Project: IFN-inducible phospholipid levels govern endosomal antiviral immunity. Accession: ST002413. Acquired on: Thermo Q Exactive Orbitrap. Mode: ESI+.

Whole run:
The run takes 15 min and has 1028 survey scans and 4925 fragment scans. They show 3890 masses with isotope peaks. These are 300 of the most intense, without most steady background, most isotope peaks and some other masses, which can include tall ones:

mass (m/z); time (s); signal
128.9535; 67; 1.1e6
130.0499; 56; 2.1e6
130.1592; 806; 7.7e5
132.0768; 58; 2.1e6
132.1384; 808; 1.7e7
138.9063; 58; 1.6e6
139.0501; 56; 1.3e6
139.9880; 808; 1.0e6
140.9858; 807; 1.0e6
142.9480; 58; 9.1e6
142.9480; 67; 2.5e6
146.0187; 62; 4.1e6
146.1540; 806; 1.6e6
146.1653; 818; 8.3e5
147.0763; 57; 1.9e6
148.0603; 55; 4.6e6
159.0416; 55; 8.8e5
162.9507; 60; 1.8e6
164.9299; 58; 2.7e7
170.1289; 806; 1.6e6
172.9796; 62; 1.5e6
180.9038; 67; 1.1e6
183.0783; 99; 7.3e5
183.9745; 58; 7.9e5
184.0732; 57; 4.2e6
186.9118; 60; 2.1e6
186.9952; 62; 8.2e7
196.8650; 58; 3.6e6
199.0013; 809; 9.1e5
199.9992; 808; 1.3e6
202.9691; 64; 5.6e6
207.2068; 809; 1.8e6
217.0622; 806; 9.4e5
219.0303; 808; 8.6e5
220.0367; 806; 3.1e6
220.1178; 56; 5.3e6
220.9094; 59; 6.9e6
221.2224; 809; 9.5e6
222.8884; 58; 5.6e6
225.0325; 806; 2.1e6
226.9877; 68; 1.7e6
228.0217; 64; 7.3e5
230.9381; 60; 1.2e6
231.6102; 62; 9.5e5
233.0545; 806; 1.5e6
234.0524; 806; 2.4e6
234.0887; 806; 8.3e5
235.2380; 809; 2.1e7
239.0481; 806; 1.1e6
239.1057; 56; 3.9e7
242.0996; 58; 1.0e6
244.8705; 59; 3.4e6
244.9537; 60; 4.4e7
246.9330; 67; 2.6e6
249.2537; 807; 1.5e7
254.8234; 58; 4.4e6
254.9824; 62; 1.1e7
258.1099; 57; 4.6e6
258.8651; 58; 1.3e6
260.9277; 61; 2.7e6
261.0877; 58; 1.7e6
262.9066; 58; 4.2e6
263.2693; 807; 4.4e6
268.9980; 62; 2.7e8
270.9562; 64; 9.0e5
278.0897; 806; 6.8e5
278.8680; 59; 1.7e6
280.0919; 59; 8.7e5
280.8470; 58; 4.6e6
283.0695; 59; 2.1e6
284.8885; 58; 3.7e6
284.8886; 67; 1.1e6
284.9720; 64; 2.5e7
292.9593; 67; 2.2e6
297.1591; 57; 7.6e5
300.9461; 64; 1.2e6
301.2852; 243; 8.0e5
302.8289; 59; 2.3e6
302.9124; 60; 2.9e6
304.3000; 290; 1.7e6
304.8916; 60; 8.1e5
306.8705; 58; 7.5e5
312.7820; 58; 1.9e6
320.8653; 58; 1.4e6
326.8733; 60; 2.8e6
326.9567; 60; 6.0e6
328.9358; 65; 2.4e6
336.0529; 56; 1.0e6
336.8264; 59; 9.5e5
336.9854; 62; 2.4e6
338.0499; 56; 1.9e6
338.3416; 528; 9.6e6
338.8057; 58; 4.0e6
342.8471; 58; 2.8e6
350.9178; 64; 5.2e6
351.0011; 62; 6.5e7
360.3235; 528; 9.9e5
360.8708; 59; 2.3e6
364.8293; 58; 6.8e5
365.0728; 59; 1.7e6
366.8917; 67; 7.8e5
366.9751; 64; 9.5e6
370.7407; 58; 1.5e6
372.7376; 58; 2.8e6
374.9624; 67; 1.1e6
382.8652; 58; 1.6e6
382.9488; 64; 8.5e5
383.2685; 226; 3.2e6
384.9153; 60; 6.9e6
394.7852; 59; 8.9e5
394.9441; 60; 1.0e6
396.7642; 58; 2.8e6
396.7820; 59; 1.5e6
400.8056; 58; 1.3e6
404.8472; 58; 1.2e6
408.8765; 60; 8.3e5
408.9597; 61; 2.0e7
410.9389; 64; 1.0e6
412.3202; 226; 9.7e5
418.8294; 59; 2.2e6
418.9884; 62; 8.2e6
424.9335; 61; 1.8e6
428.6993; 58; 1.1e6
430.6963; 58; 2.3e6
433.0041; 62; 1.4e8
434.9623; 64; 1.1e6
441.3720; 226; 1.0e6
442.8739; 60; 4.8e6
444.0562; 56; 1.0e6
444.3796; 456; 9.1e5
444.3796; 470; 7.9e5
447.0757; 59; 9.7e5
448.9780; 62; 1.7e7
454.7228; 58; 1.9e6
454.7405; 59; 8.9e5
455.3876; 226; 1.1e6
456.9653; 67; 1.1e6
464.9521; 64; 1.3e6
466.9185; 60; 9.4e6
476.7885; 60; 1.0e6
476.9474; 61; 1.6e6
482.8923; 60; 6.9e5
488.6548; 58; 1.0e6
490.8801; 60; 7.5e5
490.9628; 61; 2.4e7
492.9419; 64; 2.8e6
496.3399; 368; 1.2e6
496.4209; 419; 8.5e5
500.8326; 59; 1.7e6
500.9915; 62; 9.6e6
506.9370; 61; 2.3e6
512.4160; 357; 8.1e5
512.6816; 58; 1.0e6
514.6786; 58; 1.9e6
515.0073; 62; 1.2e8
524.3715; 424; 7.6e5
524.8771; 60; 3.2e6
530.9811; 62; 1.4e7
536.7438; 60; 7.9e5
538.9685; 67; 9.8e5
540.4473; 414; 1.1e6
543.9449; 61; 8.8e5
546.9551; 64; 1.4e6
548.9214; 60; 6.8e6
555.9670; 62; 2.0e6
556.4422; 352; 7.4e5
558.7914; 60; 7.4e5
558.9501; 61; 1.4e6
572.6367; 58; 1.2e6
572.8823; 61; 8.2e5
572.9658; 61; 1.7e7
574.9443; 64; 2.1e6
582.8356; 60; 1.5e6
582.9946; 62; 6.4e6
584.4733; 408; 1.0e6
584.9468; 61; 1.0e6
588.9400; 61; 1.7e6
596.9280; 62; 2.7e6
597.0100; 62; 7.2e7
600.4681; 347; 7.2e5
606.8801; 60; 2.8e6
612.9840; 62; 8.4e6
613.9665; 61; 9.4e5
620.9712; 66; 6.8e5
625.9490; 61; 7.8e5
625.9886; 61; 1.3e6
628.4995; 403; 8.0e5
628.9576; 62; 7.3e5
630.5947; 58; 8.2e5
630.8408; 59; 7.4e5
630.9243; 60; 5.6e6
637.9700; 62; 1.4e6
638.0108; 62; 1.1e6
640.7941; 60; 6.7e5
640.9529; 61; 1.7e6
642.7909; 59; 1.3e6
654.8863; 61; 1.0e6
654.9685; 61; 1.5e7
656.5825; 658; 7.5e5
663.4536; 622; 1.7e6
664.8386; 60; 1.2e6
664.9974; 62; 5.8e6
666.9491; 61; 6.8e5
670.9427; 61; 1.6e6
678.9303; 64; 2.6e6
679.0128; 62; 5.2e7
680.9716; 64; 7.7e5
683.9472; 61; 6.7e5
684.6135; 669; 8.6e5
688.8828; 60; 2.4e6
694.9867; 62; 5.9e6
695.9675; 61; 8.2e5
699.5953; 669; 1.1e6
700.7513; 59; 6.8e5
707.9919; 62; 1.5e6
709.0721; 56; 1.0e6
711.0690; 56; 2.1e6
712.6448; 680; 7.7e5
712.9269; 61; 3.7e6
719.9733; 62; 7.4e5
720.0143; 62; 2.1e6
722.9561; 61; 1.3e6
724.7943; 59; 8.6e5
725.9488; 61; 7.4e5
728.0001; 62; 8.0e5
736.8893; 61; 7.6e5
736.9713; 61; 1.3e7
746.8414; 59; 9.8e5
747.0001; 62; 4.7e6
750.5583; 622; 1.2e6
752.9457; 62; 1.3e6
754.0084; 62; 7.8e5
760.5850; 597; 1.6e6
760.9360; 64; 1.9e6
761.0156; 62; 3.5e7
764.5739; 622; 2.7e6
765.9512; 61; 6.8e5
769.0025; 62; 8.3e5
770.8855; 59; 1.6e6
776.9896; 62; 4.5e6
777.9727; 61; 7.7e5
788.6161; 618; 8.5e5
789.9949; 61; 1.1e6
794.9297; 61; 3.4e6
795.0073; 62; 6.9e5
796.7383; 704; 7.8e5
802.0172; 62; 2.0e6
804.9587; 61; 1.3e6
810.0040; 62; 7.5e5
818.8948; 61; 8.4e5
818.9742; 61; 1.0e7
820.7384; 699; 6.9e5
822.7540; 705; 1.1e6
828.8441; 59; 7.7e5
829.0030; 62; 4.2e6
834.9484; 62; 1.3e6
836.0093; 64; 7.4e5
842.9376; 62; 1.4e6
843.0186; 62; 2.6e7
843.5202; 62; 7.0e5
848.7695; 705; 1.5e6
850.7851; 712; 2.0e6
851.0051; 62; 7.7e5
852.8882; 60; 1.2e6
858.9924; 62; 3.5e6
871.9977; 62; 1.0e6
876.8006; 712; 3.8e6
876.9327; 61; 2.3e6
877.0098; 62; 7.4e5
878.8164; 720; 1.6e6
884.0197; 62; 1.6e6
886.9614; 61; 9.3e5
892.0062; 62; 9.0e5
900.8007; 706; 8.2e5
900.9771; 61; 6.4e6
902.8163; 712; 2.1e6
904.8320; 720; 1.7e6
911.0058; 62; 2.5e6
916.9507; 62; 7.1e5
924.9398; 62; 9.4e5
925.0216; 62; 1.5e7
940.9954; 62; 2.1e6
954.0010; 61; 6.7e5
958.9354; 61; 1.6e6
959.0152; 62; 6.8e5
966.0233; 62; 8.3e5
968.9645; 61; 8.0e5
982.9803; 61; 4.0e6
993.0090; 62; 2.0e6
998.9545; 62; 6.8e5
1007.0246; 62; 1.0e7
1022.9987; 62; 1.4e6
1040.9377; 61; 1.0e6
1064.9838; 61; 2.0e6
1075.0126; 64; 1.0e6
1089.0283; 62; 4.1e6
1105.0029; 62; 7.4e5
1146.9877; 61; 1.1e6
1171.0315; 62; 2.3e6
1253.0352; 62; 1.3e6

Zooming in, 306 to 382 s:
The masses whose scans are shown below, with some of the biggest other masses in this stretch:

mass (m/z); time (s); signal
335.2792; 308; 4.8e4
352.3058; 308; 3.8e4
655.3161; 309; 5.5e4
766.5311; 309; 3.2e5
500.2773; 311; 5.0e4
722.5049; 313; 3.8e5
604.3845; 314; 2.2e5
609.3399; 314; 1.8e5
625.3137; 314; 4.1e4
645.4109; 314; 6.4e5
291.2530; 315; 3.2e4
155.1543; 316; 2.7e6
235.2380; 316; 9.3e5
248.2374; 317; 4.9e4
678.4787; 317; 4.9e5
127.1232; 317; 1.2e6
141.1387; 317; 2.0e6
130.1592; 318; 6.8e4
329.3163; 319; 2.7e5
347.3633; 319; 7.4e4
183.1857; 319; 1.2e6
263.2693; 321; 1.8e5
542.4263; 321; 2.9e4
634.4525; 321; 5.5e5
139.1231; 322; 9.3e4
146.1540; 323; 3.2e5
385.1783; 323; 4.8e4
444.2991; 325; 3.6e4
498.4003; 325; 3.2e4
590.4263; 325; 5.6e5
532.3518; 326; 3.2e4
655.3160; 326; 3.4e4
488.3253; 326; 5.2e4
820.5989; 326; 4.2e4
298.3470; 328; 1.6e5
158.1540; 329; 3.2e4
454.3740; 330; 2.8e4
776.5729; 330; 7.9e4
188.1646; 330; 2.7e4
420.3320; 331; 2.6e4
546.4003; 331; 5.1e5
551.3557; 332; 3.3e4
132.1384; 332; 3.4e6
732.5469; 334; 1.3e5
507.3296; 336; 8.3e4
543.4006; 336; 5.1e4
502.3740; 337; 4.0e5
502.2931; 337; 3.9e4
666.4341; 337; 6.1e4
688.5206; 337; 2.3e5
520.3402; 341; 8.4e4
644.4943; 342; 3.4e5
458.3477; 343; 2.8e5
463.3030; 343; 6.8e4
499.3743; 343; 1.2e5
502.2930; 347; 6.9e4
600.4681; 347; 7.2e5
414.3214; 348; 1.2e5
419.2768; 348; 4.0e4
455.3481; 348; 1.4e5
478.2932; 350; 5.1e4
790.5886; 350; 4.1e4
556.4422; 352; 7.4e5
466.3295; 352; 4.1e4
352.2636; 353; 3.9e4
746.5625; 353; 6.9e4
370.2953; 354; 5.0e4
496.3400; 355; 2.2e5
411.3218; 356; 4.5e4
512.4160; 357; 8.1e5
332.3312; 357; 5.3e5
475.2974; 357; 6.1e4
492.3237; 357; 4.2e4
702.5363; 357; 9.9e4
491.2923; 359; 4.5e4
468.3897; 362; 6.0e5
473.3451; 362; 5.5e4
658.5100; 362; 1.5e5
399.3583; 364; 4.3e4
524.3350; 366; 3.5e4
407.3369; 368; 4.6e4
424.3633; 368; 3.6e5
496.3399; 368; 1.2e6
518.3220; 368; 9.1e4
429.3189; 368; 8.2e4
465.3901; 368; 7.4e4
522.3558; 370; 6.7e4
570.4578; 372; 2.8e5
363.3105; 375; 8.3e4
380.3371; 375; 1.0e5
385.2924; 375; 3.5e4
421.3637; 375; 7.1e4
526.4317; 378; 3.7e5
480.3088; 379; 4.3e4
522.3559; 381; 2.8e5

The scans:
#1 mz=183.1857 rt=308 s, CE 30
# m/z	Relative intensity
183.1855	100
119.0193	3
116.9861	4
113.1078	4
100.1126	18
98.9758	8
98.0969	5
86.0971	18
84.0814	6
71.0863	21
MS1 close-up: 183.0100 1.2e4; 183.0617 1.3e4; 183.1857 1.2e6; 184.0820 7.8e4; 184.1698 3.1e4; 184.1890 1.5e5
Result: Likely formula C11H22N2 ([M+H]+, ion C11H23N2+).
Assigned peaks: 183.1855 C11H23N2+ precursor | 113.1078 C6H13N2+ | 100.1126 C6H14N+ | 98.0969 C6H12N+ | 86.0971 C5H12N+ | 84.0814 C5H10N+ | 71.0863 C5H11+

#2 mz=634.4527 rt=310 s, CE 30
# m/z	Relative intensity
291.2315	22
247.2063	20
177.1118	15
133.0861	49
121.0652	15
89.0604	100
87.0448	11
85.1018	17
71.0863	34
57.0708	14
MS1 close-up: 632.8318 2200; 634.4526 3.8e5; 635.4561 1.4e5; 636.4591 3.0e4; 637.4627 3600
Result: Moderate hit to Nonoxynol-9, CCCCCCCCCc1ccc(OCCOCCOCCOCCOCCOCCOCCOCCOCCO)cc1; C33H60O10 as [M+NH4]+. The formula is firmer than the structure. Belongs to Phenol ethers.
Assigned peaks: 247.2063 C17H27O+ | 133.0861 C6H13O3+ | 121.0652 C8H9O+ | 89.0604 C4H9O2+ | 87.0448 C4H7O2+ | 85.1018 C6H13+ | 71.0863 C5H11+ | 57.0708 C4H9+

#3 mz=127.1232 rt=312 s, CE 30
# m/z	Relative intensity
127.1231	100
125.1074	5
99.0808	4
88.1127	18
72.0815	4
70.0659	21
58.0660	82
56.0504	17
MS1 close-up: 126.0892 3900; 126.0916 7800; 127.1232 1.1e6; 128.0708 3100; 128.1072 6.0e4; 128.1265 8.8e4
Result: Likely formula C7H14N2 ([M+H]+, ion C7H15N2+).
Assigned peaks: 127.1231 C7H15N2+ precursor | 88.1127 C5H14N+ | 72.0815 C4H10N+ | 70.0659 C4H8N+ | 58.0660 C3H8N+ | 56.0504 C3H6N+

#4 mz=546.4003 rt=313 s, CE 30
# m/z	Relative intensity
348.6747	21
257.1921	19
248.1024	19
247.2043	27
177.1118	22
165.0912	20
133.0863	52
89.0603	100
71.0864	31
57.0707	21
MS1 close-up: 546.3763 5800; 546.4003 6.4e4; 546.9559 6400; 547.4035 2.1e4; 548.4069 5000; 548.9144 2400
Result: Likely formula C29H52O8 ([M+NH4]+, ion C29H56NO8+). Class: Phenol ethers.
Possible structures for C29H52O8 [M+NH4]+ (probability): CCCCCCCCCc1ccc(OCCOCCOCCOCCOCCOCCOCCO)cc1, p=0.49 | CCCCCCC(C)(C)c1ccc(OCCOCCOCCOCCOCCOCCOCCO)cc1, p=0.06 | CCC(C)CCC(CC)c1ccc(OCCOCCOCCOCCOCCOCCOCCO)cc1, p=0.05 | CC(C)CCCCCCc1ccc(OCCOCCOCCOCCOCCOCCOCCO)cc1, p=0.03 | something else, p=0.37
Assigned peaks: 257.1921 C18H25O+ | 165.0912 C10H13O2+ | 71.0864 C5H11+ | 57.0707 C4H9+

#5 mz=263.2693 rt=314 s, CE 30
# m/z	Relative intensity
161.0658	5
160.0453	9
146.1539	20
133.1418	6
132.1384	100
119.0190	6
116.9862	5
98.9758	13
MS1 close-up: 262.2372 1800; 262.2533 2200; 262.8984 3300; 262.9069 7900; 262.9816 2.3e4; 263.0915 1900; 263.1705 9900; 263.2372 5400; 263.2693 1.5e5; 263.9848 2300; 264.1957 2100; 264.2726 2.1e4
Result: Composition C14H35N2O2+; not identified further. Class: Organonitrogen compounds. Another ion of the same compound would help confirm this.
Assigned peaks: 146.1539 C8H20NO+ | 132.1384 C7H18NO+

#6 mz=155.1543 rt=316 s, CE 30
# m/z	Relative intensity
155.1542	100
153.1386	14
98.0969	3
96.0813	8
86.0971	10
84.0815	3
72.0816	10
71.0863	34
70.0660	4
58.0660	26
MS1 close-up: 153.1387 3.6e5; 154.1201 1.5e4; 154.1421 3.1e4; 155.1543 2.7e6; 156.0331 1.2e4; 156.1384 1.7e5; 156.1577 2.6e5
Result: Composition C9H19N2+; not identified further.
Assigned peaks: 155.1542 C9H19N2+ precursor | 98.0969 C6H12N+ | 96.0813 C6H10N+ | 86.0971 C5H12N+ | 84.0815 C5H10N+ | 72.0816 C4H10N+ | 71.0863 C5H11+ | 70.0660 C4H8N+ | 58.0660 C3H8N+

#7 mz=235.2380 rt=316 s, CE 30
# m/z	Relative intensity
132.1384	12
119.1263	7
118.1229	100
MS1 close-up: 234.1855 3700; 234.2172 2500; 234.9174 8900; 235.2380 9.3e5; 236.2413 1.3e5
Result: Tentative composition C12H31N2O2+. This spectrum alone may not be enough to confirm it.
Assigned peaks: 132.1384 C7H18NO+ | 118.1229 C6H16NO+

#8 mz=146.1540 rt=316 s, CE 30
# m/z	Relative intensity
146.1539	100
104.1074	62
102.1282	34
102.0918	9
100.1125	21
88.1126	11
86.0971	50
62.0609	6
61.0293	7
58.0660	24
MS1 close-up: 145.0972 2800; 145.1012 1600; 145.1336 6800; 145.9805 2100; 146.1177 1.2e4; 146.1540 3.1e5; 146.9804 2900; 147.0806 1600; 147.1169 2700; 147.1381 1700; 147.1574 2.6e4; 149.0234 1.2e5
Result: Composition C8H20NO+; not identified further. Class: Organonitrogen compounds.
Assigned peaks: 146.1539 C8H20NO+ precursor | 104.1074 C5H14NO+ | 102.1282 C6H16N+ | 102.0918 C5H12NO+ | 100.1125 C6H14N+ | 88.1126 C5H14N+ | 86.0971 C5H12N+ | 62.0609 C2H8NO+ | 58.0660 C3H8N+

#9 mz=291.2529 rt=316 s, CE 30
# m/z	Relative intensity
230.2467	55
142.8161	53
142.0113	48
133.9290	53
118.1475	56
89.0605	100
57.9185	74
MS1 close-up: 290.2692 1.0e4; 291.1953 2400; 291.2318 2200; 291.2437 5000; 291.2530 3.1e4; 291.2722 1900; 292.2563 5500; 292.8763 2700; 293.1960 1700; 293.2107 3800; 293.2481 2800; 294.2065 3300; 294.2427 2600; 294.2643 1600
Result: Composition C16H35O4+; not identified further. A better scan would help confirm this. Much of the strong signal is not assigned to this ion.

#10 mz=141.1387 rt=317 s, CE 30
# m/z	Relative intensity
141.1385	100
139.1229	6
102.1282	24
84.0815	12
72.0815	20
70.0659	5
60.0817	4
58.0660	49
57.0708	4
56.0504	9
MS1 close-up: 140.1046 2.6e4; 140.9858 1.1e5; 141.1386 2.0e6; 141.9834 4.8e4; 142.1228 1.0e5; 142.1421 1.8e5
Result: Likely formula C8H16N2 ([M+H]+, ion C8H17N2+).
Assigned peaks: 141.1385 C8H17N2+ precursor | 102.1282 C6H16N+ | 84.0815 C5H10N+ | 72.0815 C4H10N+ | 70.0659 C4H8N+ | 60.0817 C3H10N+ | 58.0660 C3H8N+ | 57.0708 C4H9+ | 56.0504 C3H6N+

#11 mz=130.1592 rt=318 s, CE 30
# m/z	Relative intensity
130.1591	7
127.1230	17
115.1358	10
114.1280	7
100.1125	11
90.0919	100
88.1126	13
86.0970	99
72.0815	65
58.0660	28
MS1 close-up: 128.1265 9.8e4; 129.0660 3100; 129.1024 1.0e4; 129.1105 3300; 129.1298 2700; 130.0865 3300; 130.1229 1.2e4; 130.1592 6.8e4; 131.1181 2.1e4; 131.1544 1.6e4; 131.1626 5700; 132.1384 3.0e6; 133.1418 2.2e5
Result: Composition C8H20N+; not identified further. Class: Organonitrogen compounds.
Possible structures for C8H20N [M]+ (probability): diethyl-methyl-propylazanium, CCC[N+](C)(CC)CC, p=0.06 | Tetraethylammonium, CC[N+](CC)(CC)CC, p=0.04 | something else, p=0.90
Assigned peaks: 130.1591 C8H20N+ precursor | 114.1280 C7H16N+ | 100.1125 C6H14N+ | 88.1126 C5H14N+ | 86.0970 C5H12N+ | 72.0815 C4H10N+ | 58.0660 C3H8N+

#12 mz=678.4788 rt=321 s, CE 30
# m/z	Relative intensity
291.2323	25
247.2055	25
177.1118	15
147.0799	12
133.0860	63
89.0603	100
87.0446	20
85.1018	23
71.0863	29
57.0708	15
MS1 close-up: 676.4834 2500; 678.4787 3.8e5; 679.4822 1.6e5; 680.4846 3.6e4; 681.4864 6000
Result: Likely formula C35H64O11 ([M+NH4]+, ion C35H68NO11+). Class: Phenol ethers.
Possible structures for C35H64O11 [M+NH4]+ (probability): CCCCCCCCCc1ccc(OCCOCCOCCOCCOCCOCCOCCOCCOCCOCCO)cc1, p=0.29 | CCCCCCC(C)(C)c1ccc(OCCOCCOCCOCCOCCOCCOCCOCCOCCOCCO)cc1, p=0.14 | CC(C)C(C)CC(C)(C)c1ccc(OCCOCCOCCOCCOCCOCCOCCOCCOCCOCCO)cc1, p=0.06 | CC(C)CCCCCCc1ccc(OCCOCCOCCOCCOCCOCCOCCOCCOCCOCCO)cc1, p=0.03 | something else, p=0.48
Assigned peaks: 291.2323 C19H31O2+ | 133.0860 C6H13O3+ | 89.0603 C4H9O2+ | 87.0446 C4H7O2+ | 85.1018 C6H13+ | 71.0863 C5H11+ | 57.0708 C4H9+

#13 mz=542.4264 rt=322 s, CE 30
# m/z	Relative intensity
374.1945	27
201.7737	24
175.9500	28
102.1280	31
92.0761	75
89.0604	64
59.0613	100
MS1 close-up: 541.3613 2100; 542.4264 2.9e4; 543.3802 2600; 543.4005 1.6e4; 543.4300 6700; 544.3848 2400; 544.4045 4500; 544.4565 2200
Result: By mass alone: 102.1280 C6H16N+, 89.0604 C4H9O2+.

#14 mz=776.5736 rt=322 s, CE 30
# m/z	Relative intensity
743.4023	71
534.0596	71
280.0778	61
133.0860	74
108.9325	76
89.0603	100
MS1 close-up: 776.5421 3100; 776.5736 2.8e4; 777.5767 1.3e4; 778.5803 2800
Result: Composition C38H82NO14+; not identified further. A better scan would help confirm this.

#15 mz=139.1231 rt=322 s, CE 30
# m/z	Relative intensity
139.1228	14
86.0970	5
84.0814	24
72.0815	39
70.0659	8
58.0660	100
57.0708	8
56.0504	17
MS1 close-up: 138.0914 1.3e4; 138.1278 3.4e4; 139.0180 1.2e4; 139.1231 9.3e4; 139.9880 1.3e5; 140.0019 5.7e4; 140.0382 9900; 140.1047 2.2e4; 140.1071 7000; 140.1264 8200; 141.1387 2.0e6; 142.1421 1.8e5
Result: Composition C8H15N2+; not identified further.
Assigned peaks: 139.1228 C8H15N2+ precursor | 86.0970 C5H12N+ | 84.0814 C5H10N+ | 72.0815 C4H10N+ | 70.0659 C4H8N+ | 58.0660 C3H8N+ | 57.0708 C4H9+ | 56.0504 C3H6N+

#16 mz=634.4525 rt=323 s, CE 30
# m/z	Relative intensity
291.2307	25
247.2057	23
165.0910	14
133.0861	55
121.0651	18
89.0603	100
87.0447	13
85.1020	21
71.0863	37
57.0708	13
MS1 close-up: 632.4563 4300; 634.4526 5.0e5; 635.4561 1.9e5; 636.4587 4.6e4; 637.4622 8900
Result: Nonoxynol-9, C33H60O10, [M+NH4]+, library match (level 2). SMILES CCCCCCCCCc1ccc(OCCOCCOCCOCCOCCOCCOCCOCCOCCO)cc1. (Benzenoids / Phenol ethers).
Assigned peaks: 247.2057 C17H27O+ (*CCOc1ccc(CCCCCCCCC)cc1) | 165.0910 C10H13O2+ | 133.0861 C6H13O3+ (*CCOCCOCCO) | 121.0651 C8H9O+ | 89.0603 C4H9O2+ (*CCOCCO) | 87.0447 C4H7O2+ | 85.1020 C6H13+ (*CCCCCC) | 71.0863 C5H11+ (*CCCCC) | 57.0708 C4H9+ (*CCCC)

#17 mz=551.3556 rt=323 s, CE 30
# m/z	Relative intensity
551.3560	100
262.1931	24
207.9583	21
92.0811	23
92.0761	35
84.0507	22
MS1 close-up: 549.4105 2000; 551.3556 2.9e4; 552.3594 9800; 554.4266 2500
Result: Comes out with scan 4, and the two masses fit one molecule, C29H52O8, as [M+NH4]+ there and [M+Na]+ here. So this ion is probably C29H52NaO8+.

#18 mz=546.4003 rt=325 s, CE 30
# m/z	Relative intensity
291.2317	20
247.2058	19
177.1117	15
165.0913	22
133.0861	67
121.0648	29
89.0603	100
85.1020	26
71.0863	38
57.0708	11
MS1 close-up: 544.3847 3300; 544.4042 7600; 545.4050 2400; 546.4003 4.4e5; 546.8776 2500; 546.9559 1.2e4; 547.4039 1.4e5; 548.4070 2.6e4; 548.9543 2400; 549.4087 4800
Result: Likely formula C29H52O8 ([M+NH4]+, ion C29H56NO8+). Class: Phenol ethers.
Possible structures for C29H52O8 [M+NH4]+ (probability): CCCCCCCCCc1ccc(OCCOCCOCCOCCOCCOCCOCCO)cc1, p=0.49 | CCCCCCC(C)(C)c1ccc(OCCOCCOCCOCCOCCOCCOCCO)cc1, p=0.06 | CCC(C)CCC(CC)c1ccc(OCCOCCOCCOCCOCCOCCOCCO)cc1, p=0.05 | CC(C)CCCCCCc1ccc(OCCOCCOCCOCCOCCOCCOCCO)cc1, p=0.03 | something else, p=0.37
Assigned peaks: 247.2058 C17H27O+ | 165.0913 C10H13O2+ | 121.0648 C8H9O+ | 85.1020 C6H13+ | 71.0863 C5H11+ | 57.0708 C4H9+

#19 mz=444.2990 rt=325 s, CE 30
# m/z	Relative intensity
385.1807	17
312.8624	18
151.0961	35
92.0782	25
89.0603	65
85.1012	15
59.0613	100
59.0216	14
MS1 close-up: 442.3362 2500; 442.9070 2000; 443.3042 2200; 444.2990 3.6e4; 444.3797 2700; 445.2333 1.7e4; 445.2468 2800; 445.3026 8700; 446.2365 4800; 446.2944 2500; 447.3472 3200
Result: Tentative composition C20H46NO7S+. A better scan would help confirm this. Much of the strong signal is not assigned to this ion.

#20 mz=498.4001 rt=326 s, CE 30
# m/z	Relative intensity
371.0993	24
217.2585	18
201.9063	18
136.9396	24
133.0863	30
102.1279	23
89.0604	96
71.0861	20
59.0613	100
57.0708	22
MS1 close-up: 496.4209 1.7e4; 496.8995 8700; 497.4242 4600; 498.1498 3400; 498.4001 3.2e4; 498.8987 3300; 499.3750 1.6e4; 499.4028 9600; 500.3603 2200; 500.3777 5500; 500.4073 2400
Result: By mass alone: 133.0863 C6H13O3+, 102.1279 C6H16N+, 89.0604 C4H9O2+, 71.0861 C5H11+.

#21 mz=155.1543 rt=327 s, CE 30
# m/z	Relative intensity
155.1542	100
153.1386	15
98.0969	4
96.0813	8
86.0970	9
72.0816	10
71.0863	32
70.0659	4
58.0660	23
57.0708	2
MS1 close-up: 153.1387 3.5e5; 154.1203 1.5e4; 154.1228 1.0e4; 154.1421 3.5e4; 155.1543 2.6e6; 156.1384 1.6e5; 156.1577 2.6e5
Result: Composition C9H19N2+; not identified further.
Assigned peaks: 155.1542 C9H19N2+ precursor | 98.0969 C6H12N+ | 96.0813 C6H10N+ | 86.0970 C5H12N+ | 72.0816 C4H10N+ | 71.0863 C5H11+ | 70.0659 C4H8N+ | 58.0660 C3H8N+ | 57.0708 C4H9+

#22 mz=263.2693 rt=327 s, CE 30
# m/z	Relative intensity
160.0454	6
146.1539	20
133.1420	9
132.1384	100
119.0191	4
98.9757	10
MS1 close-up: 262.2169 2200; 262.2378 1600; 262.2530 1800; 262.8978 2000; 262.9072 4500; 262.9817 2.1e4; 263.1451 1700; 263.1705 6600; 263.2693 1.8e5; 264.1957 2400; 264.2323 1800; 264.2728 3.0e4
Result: Likely formula C7H17NO ([2M+H]+, ion C14H35N2O2+). Class: Organonitrogen compounds. Another ion of the same compound would help confirm this.
Assigned peaks: 146.1539 C8H20NO+ | 132.1384 C7H18NO+

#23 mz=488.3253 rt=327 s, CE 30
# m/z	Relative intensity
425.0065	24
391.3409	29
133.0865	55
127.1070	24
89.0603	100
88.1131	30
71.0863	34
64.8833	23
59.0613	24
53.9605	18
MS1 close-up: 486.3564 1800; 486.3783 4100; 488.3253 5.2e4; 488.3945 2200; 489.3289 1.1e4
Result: By mass alone: 133.0865 C6H13O3+, 89.0603 C4H9O2+, 71.0863 C5H11+.

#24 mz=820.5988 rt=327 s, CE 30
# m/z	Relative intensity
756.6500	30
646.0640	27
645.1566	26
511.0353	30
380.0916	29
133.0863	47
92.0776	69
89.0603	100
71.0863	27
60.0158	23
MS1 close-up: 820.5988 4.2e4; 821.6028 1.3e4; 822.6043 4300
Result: By mass alone: 133.0863 C6H13O3+, 89.0603 C4H9O2+, 71.0863 C5H11+.

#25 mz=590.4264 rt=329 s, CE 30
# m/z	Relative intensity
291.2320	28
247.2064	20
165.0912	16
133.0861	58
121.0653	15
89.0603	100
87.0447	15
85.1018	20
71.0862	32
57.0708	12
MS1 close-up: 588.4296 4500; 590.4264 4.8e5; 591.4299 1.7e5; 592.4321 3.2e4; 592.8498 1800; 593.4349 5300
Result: Tentatively CCCCCCCCCc1ccc(OCCOCCOCCOCCOCCOCCOCCOCCO)cc1 or a related isomer (C31H56O9, [M+NH4]+). Class: Phenol ethers.
Possible structures for C31H56O9 [M+NH4]+ (probability): CCCCCCCCCc1ccc(OCCOCCOCCOCCOCCOCCOCCOCCO)cc1, p=0.42 | CCCCCCC(C)(C)c1ccc(OCCOCCOCCOCCOCCOCCOCCOCCO)cc1, p=0.07 | CCC(C)CCC(CC)c1ccc(OCCOCCOCCOCCOCCOCCOCCOCCO)cc1, p=0.03 | something else, p=0.48
Assigned peaks: 247.2064 C17H27O+ | 165.0912 C10H13O2+ | 121.0653 C8H9O+ | 87.0447 C4H7O2+ | 85.1018 C6H13+ | 71.0862 C5H11+ | 57.0708 C4H9+

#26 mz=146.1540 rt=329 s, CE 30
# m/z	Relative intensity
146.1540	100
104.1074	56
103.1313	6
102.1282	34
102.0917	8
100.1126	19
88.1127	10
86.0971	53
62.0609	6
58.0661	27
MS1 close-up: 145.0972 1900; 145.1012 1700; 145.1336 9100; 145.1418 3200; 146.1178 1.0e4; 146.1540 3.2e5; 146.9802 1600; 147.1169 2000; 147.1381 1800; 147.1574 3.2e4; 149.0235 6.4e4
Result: Composition C8H20NO+; not identified further. Class: Organonitrogen compounds.
Assigned peaks: 146.1540 C8H20NO+ precursor | 104.1074 C5H14NO+ | 102.1282 C6H16N+ | 102.0917 C5H12NO+ | 100.1126 C6H14N+ | 88.1127 C5H14N+ | 86.0971 C5H12N+ | 62.0609 C2H8NO+ | 58.0661 C3H8N+

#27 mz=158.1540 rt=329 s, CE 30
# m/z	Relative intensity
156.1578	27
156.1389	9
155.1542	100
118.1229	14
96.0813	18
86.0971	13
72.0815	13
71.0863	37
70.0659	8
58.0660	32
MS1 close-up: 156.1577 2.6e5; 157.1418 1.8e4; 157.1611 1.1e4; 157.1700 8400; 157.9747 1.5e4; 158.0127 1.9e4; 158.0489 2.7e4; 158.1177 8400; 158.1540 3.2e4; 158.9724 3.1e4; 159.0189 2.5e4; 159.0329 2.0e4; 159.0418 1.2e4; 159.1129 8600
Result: Likely formula C9H19NO ([M+H]+, ion C9H20NO+). Much of the strong signal is not assigned to this ion. The spectrum may be mixed.

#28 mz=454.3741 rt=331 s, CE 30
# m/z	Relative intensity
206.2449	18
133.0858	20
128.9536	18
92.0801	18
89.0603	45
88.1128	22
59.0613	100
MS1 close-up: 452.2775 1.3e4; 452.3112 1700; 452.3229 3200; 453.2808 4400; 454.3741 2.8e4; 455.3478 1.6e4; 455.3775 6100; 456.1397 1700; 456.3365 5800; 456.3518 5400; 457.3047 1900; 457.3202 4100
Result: By mass alone: 89.0603 C4H9O2+, 88.1128 C5H14N+.

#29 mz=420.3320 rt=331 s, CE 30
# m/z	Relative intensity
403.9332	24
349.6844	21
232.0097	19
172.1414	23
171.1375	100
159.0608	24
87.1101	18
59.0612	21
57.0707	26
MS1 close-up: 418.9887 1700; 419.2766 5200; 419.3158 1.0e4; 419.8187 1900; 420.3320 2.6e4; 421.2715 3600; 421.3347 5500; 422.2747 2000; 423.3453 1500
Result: Tentative composition C22H46NO6+. A better scan would help confirm this. Much of the strong signal is not assigned to this ion.

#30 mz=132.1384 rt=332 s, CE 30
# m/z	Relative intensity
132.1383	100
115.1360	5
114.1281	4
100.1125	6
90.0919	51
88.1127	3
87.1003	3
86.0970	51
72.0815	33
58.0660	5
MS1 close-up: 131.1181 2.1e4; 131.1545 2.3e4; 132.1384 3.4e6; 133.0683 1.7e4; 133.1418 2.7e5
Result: Composition C7H18NO+; not identified further. Class: Organonitrogen compounds.
Assigned peaks: 132.1383 C7H18NO+ precursor | 114.1281 C7H16N+ | 100.1125 C6H14N+ | 90.0919 C4H12NO+ | 88.1127 C5H14N+ | 86.0970 C5H12N+ | 72.0815 C4H10N+ | 58.0660 C3H8N+

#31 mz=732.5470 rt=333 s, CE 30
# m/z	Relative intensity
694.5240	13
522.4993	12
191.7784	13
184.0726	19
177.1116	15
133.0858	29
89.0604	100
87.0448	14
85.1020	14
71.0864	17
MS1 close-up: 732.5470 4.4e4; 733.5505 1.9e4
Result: Likely formula C36H74O13 ([M+NH4]+, ion C36H78NO13+).
Possible structures for C36H74O13 [M+NH4]+ (probability): CCCCCCCCCCCCOCCOCCOCCOCCOCCOCCOCCOCCOCCOCCOCCOCCO, p=0.46 | something else, p=0.54
Assigned peaks: 133.0858 C6H13O3+ | 89.0604 C4H9O2+ | 87.0448 C4H7O2+ | 85.1020 C6H13+ | 71.0864 C5H11+

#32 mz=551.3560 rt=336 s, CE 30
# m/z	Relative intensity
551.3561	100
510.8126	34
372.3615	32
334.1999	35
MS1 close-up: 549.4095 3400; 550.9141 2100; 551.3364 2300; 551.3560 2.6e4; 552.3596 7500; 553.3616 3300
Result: This mass peaks at the same time as that of scan 4, and together they fit one molecule, C29H52O8, as [M+NH4]+ there and [M+Na]+ here. That would make the ion C29H52NaO8+.

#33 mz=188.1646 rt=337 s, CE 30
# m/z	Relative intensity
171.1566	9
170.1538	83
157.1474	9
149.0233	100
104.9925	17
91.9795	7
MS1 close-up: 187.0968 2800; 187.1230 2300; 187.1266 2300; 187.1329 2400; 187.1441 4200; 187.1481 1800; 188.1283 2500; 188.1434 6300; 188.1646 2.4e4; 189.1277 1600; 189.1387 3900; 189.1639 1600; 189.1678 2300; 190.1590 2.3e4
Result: Composition C10H22NO2+; not identified further. A better scan would help confirm this. Much of the strong signal is not assigned to this ion.

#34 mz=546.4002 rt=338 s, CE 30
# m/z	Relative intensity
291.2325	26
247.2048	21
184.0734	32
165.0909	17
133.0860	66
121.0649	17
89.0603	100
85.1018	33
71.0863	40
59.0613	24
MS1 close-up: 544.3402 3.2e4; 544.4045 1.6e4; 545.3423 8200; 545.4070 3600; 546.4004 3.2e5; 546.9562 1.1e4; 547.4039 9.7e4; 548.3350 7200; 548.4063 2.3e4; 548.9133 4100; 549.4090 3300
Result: By mass alone: 133.0860 C6H13O3+, 121.0649 C8H9O+, 89.0603 C4H9O2+, 85.1018 C6H13+.

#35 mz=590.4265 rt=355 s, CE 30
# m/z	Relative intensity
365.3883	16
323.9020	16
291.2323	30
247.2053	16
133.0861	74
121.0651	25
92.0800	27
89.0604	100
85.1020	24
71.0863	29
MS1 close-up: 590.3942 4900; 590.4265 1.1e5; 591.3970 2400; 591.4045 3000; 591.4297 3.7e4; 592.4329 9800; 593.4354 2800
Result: Tentatively CCCCCCCCCc1ccc(OCCOCCOCCOCCOCCOCCOCCOCCO)cc1 or a related isomer (C31H56O9, [M+NH4]+). Class: Phenol ethers.
Possible structures for C31H56O9 [M+NH4]+ (probability): CCCCCCCCCc1ccc(OCCOCCOCCOCCOCCOCCOCCOCCO)cc1, p=0.42 | CCCCCCC(C)(C)c1ccc(OCCOCCOCCOCCOCCOCCOCCOCCO)cc1, p=0.07 | CCC(C)CCC(CC)c1ccc(OCCOCCOCCOCCOCCOCCOCCOCCO)cc1, p=0.03 | something else, p=0.48
Assigned peaks: 291.2323 C19H31O2+ | 121.0651 C8H9O+ | 85.1020 C6H13+ | 71.0863 C5H11+

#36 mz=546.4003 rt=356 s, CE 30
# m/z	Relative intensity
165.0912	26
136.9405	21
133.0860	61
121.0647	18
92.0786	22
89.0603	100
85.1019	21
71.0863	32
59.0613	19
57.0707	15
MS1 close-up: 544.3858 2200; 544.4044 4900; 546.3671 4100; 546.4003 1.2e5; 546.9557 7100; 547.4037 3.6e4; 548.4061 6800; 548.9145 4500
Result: Tentatively CCCCCCCCCc1ccc(OCCOCCOCCOCCOCCOCCOCCO)cc1 or a related isomer (C29H52O8, [M+NH4]+).
Possible structures for C29H52O8 [M+NH4]+ (probability): CCCCCCCCCc1ccc(OCCOCCOCCOCCOCCOCCOCCO)cc1, p=0.41 | something else, p=0.59
Assigned peaks: 165.0912 C10H13O2+ | 121.0647 C8H9O+ | 85.1019 C6H13+ | 71.0863 C5H11+ | 57.0707 C4H9+

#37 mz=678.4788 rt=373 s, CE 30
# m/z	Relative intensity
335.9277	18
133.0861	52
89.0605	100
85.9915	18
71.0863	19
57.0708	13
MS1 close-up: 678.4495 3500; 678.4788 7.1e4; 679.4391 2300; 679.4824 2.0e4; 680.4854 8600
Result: Tentatively CCCCCCCCCc1ccc(OCCOCCOCCOCCOCCOCCOCCOCCOCCOCCO)cc1 or a related isomer (C35H64O11, [M+NH4]+).
Possible structures for C35H64O11 [M+NH4]+ (probability): CCCCCCCCCc1ccc(OCCOCCOCCOCCOCCOCCOCCOCCOCCOCCO)cc1, p=0.29 | CCCCCCCCCc1ccccc1OCCOCCOCCOCCOCCOCCOCCOCCOCCOCCO, p=0.04 | something else, p=0.67
Assigned peaks: 133.0861 C6H13O3+ | 89.0605 C4H9O2+ | 71.0863 C5H11+ | 57.0708 C4H9+

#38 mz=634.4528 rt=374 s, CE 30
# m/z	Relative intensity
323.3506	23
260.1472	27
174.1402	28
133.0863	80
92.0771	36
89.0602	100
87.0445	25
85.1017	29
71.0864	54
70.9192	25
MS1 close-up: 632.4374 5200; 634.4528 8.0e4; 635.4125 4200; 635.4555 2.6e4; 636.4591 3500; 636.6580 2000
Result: [M+NH4]+ of C33H60O10; probably Nonoxynol-9, CCCCCCCCCc1ccc(OCCOCCOCCOCCOCCOCCOCCOCCOCCO)cc1 or a near isomer.
Possible structures for C33H60O10 [M+NH4]+ (probability): Nonoxynol-9, CCCCCCCCCc1ccc(OCCOCCOCCOCCOCCOCCOCCOCCOCCO)cc1, p=0.33 | CCCCCCCCCC(O)(COCCOCCOCCOCCOCCOCCOCCOCCO)c1ccccc1, p=0.03 | something else, p=0.64
Assigned peaks: 174.1402 C13H18+• | 133.0863 C6H13O3+ | 89.0602 C4H9O2+ | 87.0445 C4H7O2+ | 85.1017 C6H13+ | 71.0864 C5H11+

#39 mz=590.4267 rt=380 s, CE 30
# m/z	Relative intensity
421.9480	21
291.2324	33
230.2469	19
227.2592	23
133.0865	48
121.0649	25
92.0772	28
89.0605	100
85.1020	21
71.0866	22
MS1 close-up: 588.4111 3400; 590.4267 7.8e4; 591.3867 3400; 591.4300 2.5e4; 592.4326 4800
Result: Tentative composition C31H60NO9+.
Possible structures for C31H56O9 [M+NH4]+ (probability): CCCCCCCCCc1ccc(OCCOCCOCCOCCOCCOCCOCCOCCO)cc1, p=0.45 | something else, p=0.55
Assigned peaks: 291.2324 C19H31O2+ | 121.0649 C8H9O+ | 85.1020 C6H13+ | 71.0866 C5H11+

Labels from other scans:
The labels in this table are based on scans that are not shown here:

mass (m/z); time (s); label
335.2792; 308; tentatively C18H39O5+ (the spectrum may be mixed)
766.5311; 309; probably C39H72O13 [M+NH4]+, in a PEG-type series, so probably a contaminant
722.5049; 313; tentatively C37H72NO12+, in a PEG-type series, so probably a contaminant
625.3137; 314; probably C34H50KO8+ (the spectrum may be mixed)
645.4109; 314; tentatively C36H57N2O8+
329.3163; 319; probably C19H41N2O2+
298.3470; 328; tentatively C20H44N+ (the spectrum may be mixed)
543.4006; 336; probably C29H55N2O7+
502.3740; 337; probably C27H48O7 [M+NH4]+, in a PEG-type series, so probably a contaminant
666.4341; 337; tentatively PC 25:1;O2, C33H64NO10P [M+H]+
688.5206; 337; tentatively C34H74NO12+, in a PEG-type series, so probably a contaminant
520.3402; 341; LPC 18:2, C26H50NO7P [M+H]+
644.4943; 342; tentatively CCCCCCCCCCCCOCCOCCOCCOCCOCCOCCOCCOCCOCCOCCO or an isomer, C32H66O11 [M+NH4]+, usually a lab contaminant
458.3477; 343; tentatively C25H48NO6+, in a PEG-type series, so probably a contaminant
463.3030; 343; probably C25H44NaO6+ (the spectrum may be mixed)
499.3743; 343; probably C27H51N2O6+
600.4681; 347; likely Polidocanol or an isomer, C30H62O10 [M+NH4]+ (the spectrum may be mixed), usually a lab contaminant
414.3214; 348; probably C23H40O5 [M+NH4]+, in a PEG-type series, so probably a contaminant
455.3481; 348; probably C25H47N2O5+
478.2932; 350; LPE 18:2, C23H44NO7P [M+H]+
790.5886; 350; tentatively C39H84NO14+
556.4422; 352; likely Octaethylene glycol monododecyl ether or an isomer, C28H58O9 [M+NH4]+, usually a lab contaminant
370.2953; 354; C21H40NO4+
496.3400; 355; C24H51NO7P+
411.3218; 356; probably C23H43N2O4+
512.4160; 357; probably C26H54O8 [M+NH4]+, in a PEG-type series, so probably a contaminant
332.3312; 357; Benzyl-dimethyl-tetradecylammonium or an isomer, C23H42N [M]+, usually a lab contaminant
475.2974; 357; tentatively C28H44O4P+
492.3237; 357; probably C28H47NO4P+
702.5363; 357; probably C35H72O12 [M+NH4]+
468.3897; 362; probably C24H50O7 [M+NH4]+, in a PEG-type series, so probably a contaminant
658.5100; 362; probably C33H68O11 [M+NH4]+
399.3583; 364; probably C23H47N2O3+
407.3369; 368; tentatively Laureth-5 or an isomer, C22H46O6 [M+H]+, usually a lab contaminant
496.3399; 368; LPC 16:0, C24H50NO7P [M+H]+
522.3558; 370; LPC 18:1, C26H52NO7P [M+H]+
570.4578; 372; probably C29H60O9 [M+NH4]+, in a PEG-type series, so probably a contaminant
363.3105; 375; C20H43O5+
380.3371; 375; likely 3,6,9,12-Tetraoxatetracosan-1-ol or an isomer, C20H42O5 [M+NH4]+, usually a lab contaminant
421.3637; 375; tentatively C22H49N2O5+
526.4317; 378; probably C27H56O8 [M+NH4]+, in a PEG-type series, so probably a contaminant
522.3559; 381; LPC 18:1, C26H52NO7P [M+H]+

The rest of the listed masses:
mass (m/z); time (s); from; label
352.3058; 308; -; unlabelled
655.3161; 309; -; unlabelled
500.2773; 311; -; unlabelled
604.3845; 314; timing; probably [M+NH4]+ of the molecule that gives 625.3137 (C34H50O8)
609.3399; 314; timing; probably [M+Na]+ of the molecule that gives 625.3137 (C34H50O8)
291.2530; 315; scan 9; probably C16H35O4+ (the spectrum may be mixed)
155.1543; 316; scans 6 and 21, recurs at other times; C9H19N2+ (perhaps background, or a peak's tail)
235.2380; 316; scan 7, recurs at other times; tentatively C12H31N2O2+ (perhaps background, or a peak's tail)
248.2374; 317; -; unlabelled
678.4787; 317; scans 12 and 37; tentatively CCCCCCCCCc1ccc(OCCOCCOCCOCCOCCOCCOCCOCCOCCOCCO)cc1 or an isomer, C35H64O11 [M+NH4]+, usually a lab contaminant
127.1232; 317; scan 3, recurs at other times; probably C7H14N2 [M+H]+ (perhaps background, or a peak's tail)
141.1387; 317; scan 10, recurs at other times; probably C8H16N2 [M+H]+ (perhaps background, or a peak's tail)
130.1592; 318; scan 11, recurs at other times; C8H20N+ (perhaps background, or a peak's tail)
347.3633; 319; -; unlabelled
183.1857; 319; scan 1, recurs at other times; probably C11H22N2 [M+H]+ (perhaps background, or a peak's tail)
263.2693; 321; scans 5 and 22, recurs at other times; probably C7H17NO [2M+H]+ (perhaps background, or a peak's tail)
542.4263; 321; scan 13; unlabelled
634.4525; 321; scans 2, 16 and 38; putatively Nonoxynol-9, C33H60O10 [M+NH4]+, usually a lab contaminant
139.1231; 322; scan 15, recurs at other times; C8H15N2+ (perhaps background, or a peak's tail)
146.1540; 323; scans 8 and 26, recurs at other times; C8H20NO+ (perhaps background, or a peak's tail)
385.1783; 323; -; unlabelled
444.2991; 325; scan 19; tentatively C20H46NO7S+ (the spectrum may be mixed)
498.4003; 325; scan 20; unlabelled
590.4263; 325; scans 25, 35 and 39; tentatively CCCCCCCCCc1ccc(OCCOCCOCCOCCOCCOCCOCCOCCO)cc1 or an isomer, C31H56O9 [M+NH4]+, usually a lab contaminant
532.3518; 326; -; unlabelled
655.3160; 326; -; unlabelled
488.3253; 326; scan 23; unlabelled
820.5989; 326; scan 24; unlabelled
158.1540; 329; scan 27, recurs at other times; probably C9H19NO [M+H]+ (the spectrum may be mixed) (perhaps background, or a peak's tail)
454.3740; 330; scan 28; unlabelled
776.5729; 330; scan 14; probably C38H82NO14+
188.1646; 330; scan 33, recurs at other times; probably C10H22NO2+ (the spectrum may be mixed) (perhaps background, or a peak's tail)
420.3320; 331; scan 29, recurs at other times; tentatively C22H46NO6+ (the spectrum may be mixed) (perhaps background, or a peak's tail)
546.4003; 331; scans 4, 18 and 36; tentatively CCCCCCCCCc1ccc(OCCOCCOCCOCCOCCOCCOCCO)cc1 or an isomer, C29H52O8 [M+NH4]+, usually a lab contaminant
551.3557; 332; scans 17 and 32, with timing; probably [M+Na]+ of the molecule that gives 546.4003 (tentatively CCCCCCCCCc1ccc(OCCOCCOCCOCCOCCOCCOCCO)cc1 or an isomer), usually a lab contaminant
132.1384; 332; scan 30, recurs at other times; C7H18NO+ (perhaps background, or a peak's tail)
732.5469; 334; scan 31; probably C36H74O13 [M+NH4]+, in a PEG-type series, so probably a contaminant
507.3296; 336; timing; probably [M+Na]+ of the molecule that gives 502.3740 (C27H48O7), in a PEG-type series, so probably a contaminant
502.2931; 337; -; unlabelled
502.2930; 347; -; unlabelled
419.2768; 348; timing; probably [M+Na]+ of the molecule that gives 414.3214 (C23H40O5), in a PEG-type series, so probably a contaminant
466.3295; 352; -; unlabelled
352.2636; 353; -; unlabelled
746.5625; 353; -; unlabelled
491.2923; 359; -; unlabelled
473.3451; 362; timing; probably [M+Na]+ of the molecule that gives 468.3897 (C24H50O7), in a PEG-type series, so probably a contaminant
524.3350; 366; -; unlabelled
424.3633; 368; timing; probably [M+NH4]+ of the molecule that gives 407.3369 (tentatively Laureth-5 or an isomer), usually a lab contaminant
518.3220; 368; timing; probably [M+Na]+ of the molecule that gives 496.3399 (LPC 16:0)
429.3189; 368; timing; probably [M+Na]+ of the molecule that gives 407.3369 (tentatively Laureth-5 or an isomer), usually a lab contaminant
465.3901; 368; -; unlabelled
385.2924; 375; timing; probably [M+Na]+ of the molecule that gives 380.3371 (likely 3,6,9,12-Tetraoxatetracosan-1-ol or an isomer), usually a lab contaminant
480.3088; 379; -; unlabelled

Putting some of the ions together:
- At 314 s, 3 masses probably come from one molecule, C34H50O8: 625.3137 [M+K]+, 609.3399 [M+Na]+ and 604.3845 [M+NH4]+.
- At 331 s, 2 masses probably come from one molecule, tentatively CCCCCCCCCc1ccc(OCCOCCOCCOCCOCCOCCOCCO)cc1 or an isomer (C29H52O8), usually a lab contaminant: 546.4003 [M+NH4]+ and 551.3557 [M+Na]+.
- At 337 s, 2 masses probably come from one molecule, C27H48O7, in a PEG-type series, so probably a contaminant: 502.3740 [M+NH4]+ and 507.3296 [M+Na]+.
- At 348 s, 2 masses probably come from one molecule, C23H40O5, in a PEG-type series, so probably a contaminant: 414.3214 [M+NH4]+ and 419.2768 [M+Na]+.
- At 362 s, 2 masses probably come from one molecule, C24H50O7, in a PEG-type series, so probably a contaminant: 468.3897 [M+NH4]+ and 473.3451 [M+Na]+.
- At 368 s, 2 masses probably come from one molecule, LPC 16:0 (C24H50NO7P): 496.3399 [M+H]+ and 518.3220 [M+Na]+.
- At 368 s, 3 masses probably come from one molecule, tentatively Laureth-5 or an isomer (C22H46O6), usually a lab contaminant: 407.3369 [M+H]+, 429.3189 [M+Na]+ and 424.3633 [M+NH4]+.
- At 375 s, 2 masses probably come from one molecule, likely 3,6,9,12-Tetraoxatetracosan-1-ol or an isomer (C20H42O5), usually a lab contaminant: 380.3371 [M+NH4]+ and 385.2924 [M+Na]+.